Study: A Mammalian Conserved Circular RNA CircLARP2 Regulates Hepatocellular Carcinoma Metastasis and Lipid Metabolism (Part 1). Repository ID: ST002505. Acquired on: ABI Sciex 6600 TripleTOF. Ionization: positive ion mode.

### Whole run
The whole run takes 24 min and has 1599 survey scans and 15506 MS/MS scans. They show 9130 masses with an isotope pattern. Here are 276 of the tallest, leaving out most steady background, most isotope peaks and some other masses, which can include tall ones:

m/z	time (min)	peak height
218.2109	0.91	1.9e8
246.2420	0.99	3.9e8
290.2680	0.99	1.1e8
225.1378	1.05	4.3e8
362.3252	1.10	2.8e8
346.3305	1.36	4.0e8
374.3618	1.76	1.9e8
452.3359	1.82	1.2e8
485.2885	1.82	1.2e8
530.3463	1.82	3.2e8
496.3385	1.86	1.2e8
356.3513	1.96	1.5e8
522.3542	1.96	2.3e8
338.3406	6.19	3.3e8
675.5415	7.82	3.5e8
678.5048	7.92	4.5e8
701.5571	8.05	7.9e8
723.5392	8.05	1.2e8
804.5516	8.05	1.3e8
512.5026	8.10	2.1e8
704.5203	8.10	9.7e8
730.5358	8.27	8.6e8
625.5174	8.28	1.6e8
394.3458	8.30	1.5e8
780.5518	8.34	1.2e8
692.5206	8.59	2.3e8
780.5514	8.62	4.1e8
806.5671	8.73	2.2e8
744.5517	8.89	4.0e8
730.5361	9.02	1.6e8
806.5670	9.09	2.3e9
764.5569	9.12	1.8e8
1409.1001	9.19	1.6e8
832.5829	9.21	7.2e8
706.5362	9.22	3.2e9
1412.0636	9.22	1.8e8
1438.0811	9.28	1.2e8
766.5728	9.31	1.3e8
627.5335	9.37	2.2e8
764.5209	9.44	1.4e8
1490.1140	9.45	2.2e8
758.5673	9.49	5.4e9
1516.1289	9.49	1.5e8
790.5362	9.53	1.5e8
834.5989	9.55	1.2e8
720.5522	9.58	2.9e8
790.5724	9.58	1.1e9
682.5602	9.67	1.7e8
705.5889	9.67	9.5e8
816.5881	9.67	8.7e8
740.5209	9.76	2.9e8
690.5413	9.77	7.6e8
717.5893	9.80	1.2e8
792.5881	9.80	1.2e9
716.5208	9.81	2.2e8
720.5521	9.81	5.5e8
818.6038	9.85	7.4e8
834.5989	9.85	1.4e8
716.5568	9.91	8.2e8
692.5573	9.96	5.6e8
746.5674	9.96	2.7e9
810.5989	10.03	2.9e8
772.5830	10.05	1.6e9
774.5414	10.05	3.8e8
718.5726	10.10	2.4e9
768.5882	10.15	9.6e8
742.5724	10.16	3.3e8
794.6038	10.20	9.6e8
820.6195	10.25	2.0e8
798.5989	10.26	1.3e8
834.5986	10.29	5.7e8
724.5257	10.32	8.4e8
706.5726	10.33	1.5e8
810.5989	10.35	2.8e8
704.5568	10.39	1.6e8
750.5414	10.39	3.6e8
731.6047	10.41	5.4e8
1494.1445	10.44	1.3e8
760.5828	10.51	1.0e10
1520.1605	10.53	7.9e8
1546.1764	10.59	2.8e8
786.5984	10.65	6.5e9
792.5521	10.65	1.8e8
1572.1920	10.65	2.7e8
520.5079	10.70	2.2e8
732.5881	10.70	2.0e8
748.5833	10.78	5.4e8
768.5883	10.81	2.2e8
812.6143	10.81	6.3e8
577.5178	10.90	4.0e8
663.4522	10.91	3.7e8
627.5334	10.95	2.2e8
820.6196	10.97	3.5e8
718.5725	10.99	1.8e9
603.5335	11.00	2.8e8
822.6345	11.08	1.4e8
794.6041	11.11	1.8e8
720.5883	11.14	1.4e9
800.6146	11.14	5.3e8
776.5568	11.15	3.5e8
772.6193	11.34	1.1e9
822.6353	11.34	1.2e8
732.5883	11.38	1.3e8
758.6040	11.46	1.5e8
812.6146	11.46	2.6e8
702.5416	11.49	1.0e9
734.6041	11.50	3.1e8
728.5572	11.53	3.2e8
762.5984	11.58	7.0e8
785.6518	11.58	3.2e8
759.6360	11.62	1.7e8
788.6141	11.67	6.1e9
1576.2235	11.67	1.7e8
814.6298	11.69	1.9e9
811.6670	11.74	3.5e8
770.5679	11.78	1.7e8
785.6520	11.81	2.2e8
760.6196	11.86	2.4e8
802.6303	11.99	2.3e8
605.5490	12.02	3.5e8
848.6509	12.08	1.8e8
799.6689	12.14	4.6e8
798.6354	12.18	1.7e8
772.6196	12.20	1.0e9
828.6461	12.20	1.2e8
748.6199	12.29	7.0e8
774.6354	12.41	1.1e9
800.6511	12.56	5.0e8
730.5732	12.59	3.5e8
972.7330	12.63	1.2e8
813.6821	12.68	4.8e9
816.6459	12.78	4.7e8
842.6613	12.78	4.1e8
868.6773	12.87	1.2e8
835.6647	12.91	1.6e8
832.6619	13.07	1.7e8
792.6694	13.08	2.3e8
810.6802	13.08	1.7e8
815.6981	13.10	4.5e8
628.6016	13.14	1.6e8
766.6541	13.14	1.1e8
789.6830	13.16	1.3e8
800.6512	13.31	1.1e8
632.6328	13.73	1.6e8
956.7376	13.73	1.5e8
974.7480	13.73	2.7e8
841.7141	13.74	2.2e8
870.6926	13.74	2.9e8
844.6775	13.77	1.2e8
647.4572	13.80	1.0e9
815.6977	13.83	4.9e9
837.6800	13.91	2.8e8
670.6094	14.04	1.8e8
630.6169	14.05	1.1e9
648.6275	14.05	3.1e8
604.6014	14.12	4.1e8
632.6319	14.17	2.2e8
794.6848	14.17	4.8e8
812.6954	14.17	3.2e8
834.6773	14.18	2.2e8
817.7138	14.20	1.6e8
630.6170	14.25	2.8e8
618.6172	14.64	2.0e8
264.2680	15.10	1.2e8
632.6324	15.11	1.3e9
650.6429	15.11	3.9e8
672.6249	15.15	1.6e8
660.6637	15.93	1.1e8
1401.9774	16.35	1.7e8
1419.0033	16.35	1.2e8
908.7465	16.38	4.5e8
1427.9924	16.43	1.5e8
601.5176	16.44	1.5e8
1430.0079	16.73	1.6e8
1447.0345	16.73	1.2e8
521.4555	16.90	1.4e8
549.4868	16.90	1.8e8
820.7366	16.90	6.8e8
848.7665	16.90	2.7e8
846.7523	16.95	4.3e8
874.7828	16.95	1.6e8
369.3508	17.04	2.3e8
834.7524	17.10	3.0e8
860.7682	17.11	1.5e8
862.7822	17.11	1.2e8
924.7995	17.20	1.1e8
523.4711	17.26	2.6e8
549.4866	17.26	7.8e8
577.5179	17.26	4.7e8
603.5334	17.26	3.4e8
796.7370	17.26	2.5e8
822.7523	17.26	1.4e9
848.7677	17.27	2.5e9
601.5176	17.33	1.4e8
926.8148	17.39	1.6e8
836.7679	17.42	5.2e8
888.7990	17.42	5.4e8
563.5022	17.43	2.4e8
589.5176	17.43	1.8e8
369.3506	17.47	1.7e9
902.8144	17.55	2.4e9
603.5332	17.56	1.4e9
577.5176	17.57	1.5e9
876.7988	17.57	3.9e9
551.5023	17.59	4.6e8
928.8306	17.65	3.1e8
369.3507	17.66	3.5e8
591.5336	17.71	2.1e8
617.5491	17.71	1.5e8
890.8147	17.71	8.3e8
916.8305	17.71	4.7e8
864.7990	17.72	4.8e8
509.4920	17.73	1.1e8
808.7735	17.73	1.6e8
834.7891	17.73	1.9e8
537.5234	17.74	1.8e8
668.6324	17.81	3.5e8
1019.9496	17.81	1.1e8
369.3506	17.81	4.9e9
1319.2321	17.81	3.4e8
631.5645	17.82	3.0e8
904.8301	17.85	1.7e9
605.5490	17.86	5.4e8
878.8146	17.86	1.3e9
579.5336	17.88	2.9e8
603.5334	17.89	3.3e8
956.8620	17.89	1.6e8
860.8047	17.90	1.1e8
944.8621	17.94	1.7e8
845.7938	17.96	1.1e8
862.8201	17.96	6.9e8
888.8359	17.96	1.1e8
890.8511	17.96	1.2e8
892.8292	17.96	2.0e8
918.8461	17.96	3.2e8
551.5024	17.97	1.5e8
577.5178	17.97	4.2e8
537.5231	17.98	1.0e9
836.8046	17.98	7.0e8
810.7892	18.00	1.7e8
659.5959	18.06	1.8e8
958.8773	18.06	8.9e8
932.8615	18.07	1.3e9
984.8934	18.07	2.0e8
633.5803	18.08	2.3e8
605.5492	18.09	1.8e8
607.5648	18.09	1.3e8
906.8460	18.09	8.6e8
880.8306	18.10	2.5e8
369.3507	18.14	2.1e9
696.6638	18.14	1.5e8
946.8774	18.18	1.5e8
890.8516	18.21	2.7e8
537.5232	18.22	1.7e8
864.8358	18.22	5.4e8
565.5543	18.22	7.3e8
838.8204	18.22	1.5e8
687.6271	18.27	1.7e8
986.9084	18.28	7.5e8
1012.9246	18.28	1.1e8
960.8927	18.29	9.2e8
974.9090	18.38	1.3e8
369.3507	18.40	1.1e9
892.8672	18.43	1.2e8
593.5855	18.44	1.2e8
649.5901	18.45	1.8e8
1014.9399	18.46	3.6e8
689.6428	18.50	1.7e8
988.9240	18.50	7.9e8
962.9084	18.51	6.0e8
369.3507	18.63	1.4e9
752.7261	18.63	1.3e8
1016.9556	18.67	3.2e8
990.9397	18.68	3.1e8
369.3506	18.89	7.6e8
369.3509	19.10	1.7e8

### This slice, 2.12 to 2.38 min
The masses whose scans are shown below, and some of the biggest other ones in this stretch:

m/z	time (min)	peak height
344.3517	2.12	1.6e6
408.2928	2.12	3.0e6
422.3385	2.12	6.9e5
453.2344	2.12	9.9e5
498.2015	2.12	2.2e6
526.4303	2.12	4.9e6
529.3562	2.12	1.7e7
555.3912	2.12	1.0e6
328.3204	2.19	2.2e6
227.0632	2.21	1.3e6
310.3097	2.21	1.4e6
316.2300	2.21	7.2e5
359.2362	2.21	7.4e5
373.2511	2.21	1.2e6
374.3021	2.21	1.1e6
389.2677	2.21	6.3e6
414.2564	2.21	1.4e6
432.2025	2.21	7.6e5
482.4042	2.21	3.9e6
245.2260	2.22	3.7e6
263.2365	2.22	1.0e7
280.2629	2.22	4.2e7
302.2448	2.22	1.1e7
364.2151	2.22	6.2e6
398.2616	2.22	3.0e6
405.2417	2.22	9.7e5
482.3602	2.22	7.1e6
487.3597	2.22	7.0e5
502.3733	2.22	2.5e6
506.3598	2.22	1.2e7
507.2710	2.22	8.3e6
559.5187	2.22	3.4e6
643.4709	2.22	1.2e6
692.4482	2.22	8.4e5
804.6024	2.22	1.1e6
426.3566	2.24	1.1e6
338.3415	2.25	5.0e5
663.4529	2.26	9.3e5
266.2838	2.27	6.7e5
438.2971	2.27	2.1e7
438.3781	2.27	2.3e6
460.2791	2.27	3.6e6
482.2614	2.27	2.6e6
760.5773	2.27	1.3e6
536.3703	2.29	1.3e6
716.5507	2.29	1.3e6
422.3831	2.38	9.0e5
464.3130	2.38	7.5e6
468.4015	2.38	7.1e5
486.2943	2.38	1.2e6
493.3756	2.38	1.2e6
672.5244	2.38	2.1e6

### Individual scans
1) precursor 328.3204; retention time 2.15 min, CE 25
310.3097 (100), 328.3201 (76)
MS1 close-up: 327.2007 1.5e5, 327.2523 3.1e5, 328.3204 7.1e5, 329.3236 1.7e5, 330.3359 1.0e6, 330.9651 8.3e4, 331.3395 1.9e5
Composition C20H42NO2+; not identified further. Estimated probability 0.99.
Annotated peaks:
  328.3201 precursor
  310.3097 C20H40NO+ (H2O lost)

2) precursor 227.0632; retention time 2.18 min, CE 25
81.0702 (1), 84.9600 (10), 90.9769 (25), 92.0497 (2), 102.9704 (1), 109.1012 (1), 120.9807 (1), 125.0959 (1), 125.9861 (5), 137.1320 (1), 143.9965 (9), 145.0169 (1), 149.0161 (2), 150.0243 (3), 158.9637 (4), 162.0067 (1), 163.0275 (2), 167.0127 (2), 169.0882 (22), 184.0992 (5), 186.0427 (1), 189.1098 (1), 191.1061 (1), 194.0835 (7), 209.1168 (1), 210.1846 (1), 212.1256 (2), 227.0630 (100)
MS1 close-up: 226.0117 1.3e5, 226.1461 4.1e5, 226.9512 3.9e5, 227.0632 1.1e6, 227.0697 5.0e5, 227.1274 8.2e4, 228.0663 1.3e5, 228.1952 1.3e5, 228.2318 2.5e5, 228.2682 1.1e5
Ion formula probably C13H11N2S+.

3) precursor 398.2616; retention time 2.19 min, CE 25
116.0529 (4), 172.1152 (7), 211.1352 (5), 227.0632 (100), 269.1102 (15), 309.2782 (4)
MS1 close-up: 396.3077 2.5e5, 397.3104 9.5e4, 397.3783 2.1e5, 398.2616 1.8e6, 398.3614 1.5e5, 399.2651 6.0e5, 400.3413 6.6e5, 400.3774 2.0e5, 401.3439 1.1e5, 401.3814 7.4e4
Ion formula probably C24H36N3S+. Estimated probability 0.73.
Ranked candidates for C24H35N3S [M+H]+:
  10% CCCCN(CCCC)C(=S)Nc1ccc(N(c2ccccc2)C(C)C)cc1 (in silico)
  90% other
Annotated peaks:
  269.1102 C16H17N2S+
  227.0632 C13H11N2S+
  172.1152 C9H18NS+

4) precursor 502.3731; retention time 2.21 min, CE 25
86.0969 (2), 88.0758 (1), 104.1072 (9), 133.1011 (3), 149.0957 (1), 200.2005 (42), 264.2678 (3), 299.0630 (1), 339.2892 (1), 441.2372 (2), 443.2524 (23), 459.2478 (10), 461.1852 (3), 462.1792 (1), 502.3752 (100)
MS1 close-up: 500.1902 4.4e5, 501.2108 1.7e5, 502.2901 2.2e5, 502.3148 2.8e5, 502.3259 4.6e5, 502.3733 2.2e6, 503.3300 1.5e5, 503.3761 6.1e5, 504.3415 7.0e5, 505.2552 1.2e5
Ion formula probably C27H52NO7+. The call may need more than this one scan. Estimated probability 0.80.
Annotated peaks:
  502.3752 precursor
  264.2678 C18H34N+
  200.2005 C12H26NO+
  133.1011 C10H13+

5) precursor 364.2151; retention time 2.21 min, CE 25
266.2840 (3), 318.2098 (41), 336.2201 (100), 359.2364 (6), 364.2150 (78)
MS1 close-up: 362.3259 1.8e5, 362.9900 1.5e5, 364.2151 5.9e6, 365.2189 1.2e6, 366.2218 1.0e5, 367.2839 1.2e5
Losses from the precursor: CO to 336.2201, CH2O2 to 318.2098. Formula candidates: C17H34NO5S+ 0.65. The first would be C17H33NO5S as [M+H]+. If C17H34NO5S+: assigned product ions: 336.2201 C16H34NO4S+, 318.2098 C16H32NO3S+. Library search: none.

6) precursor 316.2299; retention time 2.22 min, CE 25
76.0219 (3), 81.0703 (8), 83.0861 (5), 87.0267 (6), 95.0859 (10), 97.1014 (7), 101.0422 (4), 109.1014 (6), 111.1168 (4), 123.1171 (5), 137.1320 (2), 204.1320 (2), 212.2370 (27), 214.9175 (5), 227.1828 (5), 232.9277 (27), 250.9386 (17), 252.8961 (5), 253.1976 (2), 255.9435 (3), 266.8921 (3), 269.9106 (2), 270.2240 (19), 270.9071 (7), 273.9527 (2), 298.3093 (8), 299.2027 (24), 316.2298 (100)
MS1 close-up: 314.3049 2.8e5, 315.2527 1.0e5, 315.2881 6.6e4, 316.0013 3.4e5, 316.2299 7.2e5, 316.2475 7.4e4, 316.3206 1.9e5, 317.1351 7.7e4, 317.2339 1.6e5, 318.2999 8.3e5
Ion formula probably C17H34NO2S+.

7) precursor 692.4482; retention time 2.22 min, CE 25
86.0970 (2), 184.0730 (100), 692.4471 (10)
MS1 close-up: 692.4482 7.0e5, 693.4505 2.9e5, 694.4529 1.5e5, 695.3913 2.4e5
Ion formula probably C35H67NO10P+.
Annotated peaks:
  692.4471 precursor
  184.0730 C5H15NO4P+

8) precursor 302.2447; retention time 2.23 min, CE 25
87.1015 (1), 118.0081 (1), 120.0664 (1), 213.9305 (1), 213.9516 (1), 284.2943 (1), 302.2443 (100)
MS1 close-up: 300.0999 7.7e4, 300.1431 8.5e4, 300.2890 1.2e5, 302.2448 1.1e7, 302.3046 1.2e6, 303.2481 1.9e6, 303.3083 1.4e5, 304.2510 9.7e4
Composition C18H33NNaO+; not identified further. This ion alone may not settle the call.

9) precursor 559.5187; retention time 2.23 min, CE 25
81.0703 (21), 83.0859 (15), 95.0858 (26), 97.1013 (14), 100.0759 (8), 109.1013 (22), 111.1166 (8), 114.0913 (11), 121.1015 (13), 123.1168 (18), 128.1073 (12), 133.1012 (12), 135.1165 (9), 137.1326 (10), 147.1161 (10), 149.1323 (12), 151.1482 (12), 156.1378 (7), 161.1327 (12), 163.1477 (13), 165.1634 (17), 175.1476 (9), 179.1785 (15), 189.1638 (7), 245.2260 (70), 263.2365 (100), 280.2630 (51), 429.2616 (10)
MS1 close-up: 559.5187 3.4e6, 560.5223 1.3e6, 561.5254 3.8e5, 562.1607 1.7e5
Comes out with scan 8, and together they fit one molecule, C18H33NO, as [M+Na]+ there and [2M+H]+ here. The ion is then C36H67N2O2+.
Annotated peaks:
  280.2630 C18H34NO+
  263.2365 C18H31O+
  245.2260 C18H29+
  189.1638 C14H21+
  175.1476 C13H19+
  165.1634 C12H21+
  163.1477 C12H19+
  161.1327 C12H17+
  156.1378 C9H18NO+
  151.1482 C11H19+
  149.1323 C11H17+
  147.1161 C11H15+
  137.1326 C10H17+
  135.1165 C10H15+
  133.1012 C10H13+
  128.1073 C7H14NO+
  123.1168 C9H15+
  121.1015 C9H13+
  114.0913 C6H12NO+
  111.1166 C8H15+
  109.1013 C8H13+
  100.0759 C5H10NO+
  97.1013 C7H13+
  95.0858 C7H11+
  83.0859 C6H11+
  81.0703 C6H9+

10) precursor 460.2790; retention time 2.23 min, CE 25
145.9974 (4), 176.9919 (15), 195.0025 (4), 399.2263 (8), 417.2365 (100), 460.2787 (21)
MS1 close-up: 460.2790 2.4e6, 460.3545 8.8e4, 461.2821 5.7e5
Composition C21H44NNaO6P+; not identified further.

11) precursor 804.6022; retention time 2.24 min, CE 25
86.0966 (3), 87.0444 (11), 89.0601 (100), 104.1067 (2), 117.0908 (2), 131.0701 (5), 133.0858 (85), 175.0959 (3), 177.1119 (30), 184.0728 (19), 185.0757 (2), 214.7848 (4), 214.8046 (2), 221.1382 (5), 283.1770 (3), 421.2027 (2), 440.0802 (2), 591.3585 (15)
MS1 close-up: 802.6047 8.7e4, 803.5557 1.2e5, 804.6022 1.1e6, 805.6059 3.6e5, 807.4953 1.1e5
C40H86NO14+; most likely C40H82O14 as [M+NH4]+. No structure assigned. A better scan would help confirm this. Estimated probability 0.86.
Ranked candidates for C40H82O14 [M+NH4]+:
  40% CCCCCCCCCCCCCCOCCOCCOCCOCCOCCOCCOCCOCCOCCOCCOCCOCCOCCO
  60% other
Annotated peaks:
  591.3585 C26H55O14+
  221.1382 C10H21O5+
  177.1119 C8H17O4+
  133.0858 C6H13O3+
  131.0701 C6H11O3+
  89.0601 C4H9O2+
  87.0444 C4H7O2+

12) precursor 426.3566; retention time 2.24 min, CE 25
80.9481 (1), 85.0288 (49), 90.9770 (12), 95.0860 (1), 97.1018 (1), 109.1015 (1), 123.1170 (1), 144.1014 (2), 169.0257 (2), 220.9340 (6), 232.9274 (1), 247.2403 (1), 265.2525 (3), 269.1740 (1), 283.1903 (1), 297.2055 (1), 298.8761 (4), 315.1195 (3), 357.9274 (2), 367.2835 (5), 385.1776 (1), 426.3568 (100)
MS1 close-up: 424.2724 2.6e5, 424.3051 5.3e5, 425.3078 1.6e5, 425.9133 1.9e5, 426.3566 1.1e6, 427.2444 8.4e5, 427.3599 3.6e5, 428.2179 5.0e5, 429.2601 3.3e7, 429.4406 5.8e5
Level 3: CAR 18:1 | C25H47NO4 | [M+H]+.
Annotated peaks:
  426.3568 precursor
  367.2835 C22H39O4+ (C3H9N lost)
  265.2525 C18H33O+
  85.0288 C4H5O2+

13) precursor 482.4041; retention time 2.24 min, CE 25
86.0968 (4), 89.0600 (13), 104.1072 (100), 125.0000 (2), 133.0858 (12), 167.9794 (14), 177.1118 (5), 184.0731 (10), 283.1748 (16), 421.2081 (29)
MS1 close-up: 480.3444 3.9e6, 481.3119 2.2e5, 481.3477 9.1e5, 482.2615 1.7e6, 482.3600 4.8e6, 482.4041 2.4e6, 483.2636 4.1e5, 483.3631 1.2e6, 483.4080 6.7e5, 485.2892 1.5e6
Ion formula probably C25H56NO7+. Estimated probability 0.75. The spectrum may be mixed.
Annotated peaks:
  283.1748 C12H27O7+

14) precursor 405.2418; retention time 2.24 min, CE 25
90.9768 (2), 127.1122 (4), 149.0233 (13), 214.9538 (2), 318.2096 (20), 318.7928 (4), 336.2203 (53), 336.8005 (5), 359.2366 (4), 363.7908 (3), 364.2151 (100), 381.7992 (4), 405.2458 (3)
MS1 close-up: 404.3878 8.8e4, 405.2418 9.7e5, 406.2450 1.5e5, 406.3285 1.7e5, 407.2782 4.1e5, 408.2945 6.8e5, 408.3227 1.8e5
Formula candidates: C19H37N2O5S+ 0.34. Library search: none.

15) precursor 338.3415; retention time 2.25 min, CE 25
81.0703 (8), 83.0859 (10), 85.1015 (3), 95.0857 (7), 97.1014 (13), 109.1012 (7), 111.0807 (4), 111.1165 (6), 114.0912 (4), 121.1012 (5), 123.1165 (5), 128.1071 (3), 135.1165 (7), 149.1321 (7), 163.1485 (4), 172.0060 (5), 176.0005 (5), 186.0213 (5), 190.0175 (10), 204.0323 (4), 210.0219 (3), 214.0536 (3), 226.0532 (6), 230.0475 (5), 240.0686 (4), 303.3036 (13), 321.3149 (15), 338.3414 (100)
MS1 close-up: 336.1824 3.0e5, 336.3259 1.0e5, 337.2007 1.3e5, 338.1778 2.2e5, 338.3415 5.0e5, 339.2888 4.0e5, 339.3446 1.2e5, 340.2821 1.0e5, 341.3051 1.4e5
Composition C22H44NO+; not identified further. Estimated probability 0.99.
Annotated peaks:
  338.3414 precursor
  321.3149 C22H41O+ (NH3 lost)
  163.1485 C12H19+
  149.1321 C11H17+
  135.1165 C10H15+
  128.1071 C7H14NO+
  123.1165 C9H15+
  121.1012 C9H13+
  114.0912 C6H12NO+
  111.1165 C8H15+
  111.0807 C7H11O+
  109.1012 C8H13+
  97.1014 C7H13+
  95.0857 C7H11+
  85.1015 C6H13+
  83.0859 C6H11+
  81.0703 C6H9+

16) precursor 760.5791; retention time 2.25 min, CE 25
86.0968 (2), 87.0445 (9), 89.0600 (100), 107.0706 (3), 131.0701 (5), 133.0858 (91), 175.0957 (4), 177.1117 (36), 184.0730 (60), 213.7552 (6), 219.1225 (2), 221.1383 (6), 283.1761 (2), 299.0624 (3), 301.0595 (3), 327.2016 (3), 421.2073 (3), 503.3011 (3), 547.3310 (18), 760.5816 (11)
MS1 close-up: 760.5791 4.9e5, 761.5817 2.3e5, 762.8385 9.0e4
By mass alone: 133.0858 C6H13O3+, 131.0701 C6H11O3+, 89.0600 C4H9O2+, 87.0445 C4H7O2+. Possible markers: 133.0858 (polyethylene glycol unit), 89.0600 (polyethylene glycol unit). No confident formula. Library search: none.

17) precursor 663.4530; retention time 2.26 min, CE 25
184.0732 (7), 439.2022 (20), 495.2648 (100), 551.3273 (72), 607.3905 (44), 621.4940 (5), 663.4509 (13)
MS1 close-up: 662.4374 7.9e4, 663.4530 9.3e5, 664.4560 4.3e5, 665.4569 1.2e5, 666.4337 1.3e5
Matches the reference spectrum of Tris(2,4-di-tert-butylphenyl)phosphate. Formula C42H63O4P, ion [M+H]+, structure c1(OP(=O)(Oc2ccc(C(C)(C)C)cc2C(C)(C)C)Oc2ccc(C(C)(C)C)cc2C(C)(C)C)ccc(C(C)(C)C)cc1C(C)(C)C.
Annotated peaks:
  663.4509 precursor
  607.3905 C38H56O4P+ (C4H8 lost)
  551.3273 C34H48O4P+
  495.2648 C30H40O4P+
  439.2022 C26H32O4P+

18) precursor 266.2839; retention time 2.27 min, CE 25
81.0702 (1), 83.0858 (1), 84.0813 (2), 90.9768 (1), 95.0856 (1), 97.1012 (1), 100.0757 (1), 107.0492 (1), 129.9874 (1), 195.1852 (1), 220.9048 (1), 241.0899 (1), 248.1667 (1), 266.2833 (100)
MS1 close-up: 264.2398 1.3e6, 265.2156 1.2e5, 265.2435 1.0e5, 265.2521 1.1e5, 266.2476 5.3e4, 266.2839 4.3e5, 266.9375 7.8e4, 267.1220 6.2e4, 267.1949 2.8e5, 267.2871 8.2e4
Composition C18H36N+; not identified further. May be an in-source fragment.

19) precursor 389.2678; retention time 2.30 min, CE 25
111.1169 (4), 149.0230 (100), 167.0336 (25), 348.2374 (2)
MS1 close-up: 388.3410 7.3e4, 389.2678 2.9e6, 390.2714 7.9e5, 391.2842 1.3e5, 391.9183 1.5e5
Composition C24H37O4+; not identified further. Estimated probability 0.99. Likely class: Benzene and substituted derivatives.
Annotated peaks:
  167.0336 C8H7O4+
  149.0230 C8H5O3+

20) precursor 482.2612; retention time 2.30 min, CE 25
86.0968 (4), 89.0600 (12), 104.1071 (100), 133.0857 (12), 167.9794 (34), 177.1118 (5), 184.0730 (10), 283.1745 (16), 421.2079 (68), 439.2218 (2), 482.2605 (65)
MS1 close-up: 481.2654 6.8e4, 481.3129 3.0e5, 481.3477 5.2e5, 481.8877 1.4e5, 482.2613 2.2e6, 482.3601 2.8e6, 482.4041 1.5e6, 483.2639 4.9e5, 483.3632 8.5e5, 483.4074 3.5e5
Appears at about the same time as scan 10, and together they fit one molecule, C21H44NO6P, as [M+Na]+ there and [M+2Na-H]+ here. From this scan alone: By mass alone: 133.0857 C6H13O3+, 104.1071 C5H14NO+, 89.0600 C4H9O2+. Possible markers: 104.1071 (choline). No confident formula. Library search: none. The spectrum may be mixed.

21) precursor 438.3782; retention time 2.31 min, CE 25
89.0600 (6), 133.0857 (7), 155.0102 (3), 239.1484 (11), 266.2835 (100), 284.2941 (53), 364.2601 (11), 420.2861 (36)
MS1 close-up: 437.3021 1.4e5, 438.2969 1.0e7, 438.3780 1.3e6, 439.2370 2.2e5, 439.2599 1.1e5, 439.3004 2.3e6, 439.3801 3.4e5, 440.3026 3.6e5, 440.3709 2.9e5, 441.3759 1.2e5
Ion formula probably C23H52NO6+. The call may need more than this one scan. The spectrum may be mixed.

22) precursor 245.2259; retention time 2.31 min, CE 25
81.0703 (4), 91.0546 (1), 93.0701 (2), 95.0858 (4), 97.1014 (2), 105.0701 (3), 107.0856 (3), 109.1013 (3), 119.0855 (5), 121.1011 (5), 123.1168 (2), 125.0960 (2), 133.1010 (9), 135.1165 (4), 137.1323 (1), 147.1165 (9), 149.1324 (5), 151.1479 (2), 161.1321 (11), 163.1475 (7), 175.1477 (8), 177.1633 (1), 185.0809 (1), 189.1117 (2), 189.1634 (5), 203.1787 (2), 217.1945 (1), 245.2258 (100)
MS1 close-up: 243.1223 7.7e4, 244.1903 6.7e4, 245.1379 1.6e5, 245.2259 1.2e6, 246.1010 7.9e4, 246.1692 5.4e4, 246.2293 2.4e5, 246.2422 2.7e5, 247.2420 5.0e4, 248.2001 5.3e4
Composition C18H29+; not identified further. May be an in-source fragment. Estimated probability 1.00.
Annotated peaks:
  245.2258 precursor
  217.1945 C16H25+ (C2H4 lost)
  203.1787 C15H23+ (C3H6 lost)
  189.1634 C14H21+ (C4H8 lost)
  177.1633 C13H21+ (C5H8 lost)
  175.1477 C13H19+ (C5H10 lost)
  163.1475 C12H19+ (C6H10 lost)
  161.1321 C12H17+ (C6H12 lost)
  151.1479 C11H19+ (C7H10 lost)
  149.1324 C11H17+ (C7H12 lost)
  147.1165 C11H15+ (C7H14 lost)
  137.1323 C10H17+
  135.1165 C10H15+
  133.1010 C10H13+
  123.1168 C9H15+
  121.1011 C9H13+
  119.0855 C9H11+
  109.1013 C8H13+
  107.0856 C8H11+
  105.0701 C8H9+
  97.1014 C7H13+
  95.0858 C7H11+
  93.0701 C7H9+
  91.0546 C7H7+
  81.0703 C6H9+

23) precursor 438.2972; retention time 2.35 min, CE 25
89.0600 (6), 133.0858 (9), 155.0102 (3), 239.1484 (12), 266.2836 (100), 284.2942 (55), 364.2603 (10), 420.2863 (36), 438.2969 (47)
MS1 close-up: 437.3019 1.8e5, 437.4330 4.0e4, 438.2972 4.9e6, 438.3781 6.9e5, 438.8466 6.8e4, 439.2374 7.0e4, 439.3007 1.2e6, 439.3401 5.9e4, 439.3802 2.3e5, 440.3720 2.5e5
Comes out with scan 10, and together they fit one molecule, C21H44NO6P, as [M+Na]+ there and [M+H]+ here. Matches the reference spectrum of LPE O-16:1: C21H44NO6P, ion [M+H]+. The chain is known only by its carbons and double bonds.
Annotated peaks:
  438.2969 precursor
  420.2863 C21H43NO5P+ (H2O lost)
  364.2603 C18H39NO4P+ (C3H6O2 lost)
  284.2942 C18H38NO+
  266.2836 C18H36N+
  155.0102 C3H8O5P+

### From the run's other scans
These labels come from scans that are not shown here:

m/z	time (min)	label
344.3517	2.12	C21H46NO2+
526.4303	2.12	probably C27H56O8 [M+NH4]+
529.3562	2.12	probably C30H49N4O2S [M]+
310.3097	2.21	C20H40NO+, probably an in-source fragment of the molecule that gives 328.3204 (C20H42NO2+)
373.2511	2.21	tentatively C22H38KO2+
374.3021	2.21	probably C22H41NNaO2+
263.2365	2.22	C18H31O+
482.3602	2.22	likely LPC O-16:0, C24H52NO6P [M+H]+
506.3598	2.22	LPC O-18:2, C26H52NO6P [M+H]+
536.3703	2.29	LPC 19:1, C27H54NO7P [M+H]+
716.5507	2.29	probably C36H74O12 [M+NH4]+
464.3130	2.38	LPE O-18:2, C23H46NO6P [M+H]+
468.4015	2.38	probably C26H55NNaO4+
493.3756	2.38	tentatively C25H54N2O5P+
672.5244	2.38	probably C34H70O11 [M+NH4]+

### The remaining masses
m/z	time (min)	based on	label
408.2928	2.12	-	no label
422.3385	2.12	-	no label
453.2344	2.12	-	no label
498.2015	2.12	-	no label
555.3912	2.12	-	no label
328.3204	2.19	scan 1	C20H42NO2+
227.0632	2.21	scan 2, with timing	C13H11N2S+, probably an in-source fragment of the molecule that gives 398.2616 (tentatively C24H36N3S+)
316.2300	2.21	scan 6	tentatively C17H34NO2S+
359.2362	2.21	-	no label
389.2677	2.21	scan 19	C24H37O4+
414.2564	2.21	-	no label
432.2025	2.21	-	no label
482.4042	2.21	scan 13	tentatively C25H56NO7+ (the spectrum may be mixed)
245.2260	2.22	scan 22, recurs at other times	C18H29+ (perhaps background, or a peak's tail)
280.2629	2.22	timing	probably [M+H]+ of the molecule that gives 302.2448 (C18H33NO)
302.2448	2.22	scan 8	probably C18H33NNaO+, which with 280.2629 and 559.5187 fits [M+Na]+ of C18H33NO
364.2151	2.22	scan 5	no label
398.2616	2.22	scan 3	tentatively C24H36N3S+
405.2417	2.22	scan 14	no label
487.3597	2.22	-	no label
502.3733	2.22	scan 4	tentatively C27H52NO7+
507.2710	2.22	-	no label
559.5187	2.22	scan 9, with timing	probably [2M+H]+ of the molecule that gives 302.2448 (C18H33NO)
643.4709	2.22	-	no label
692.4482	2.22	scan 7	tentatively C35H67NO10P+
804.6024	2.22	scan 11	probably C40H82O14 [M+NH4]+
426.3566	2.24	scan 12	CAR 18:1, C25H47NO4 [M+H]+
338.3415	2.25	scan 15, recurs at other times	C22H44NO+ (perhaps background, or a peak's tail)
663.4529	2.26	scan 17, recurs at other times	putatively Tris(2,4-di-tert-butylphenyl)phosphate, C42H63O4P [M+H]+, usually a lab contaminant (perhaps background, or a peak's tail)
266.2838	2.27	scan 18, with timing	C18H36N+, probably an in-source fragment of the molecule that gives 438.2971 (putatively LPE O-16:1)
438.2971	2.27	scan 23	putatively LPE O-16:1, C21H44NO6P [M+H]+
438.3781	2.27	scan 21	tentatively C23H52NO6+ (the spectrum may be mixed)
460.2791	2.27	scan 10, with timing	probably [M+Na]+ of the molecule that gives 438.2971 (putatively LPE O-16:1)
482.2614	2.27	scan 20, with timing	probably [M+2Na-H]+ of the molecule that gives 438.2971 (putatively LPE O-16:1)
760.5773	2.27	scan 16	no label
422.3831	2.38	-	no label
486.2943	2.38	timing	probably [M+Na]+ of the molecule that gives 464.3130 (LPE O-18:2)

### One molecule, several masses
- At 2.22 min, 3 masses probably come from one molecule, C18H33NO: 302.2448 [M+Na]+, 280.2629 [M+H]+ and 559.5187 [2M+H]+.
- At 2.27 min, 4 masses probably come from one molecule, putatively LPE O-16:1 (C21H44NO6P): 438.2971 [M+H]+, 460.2791 [M+Na]+, 482.2614 [M+2Na-H]+ and 266.2838 fragment.
- At 2.38 min, 2 masses probably come from one molecule, LPE O-18:2 (C23H46NO6P): 464.3130 [M+H]+ and 486.2943 [M+Na]+.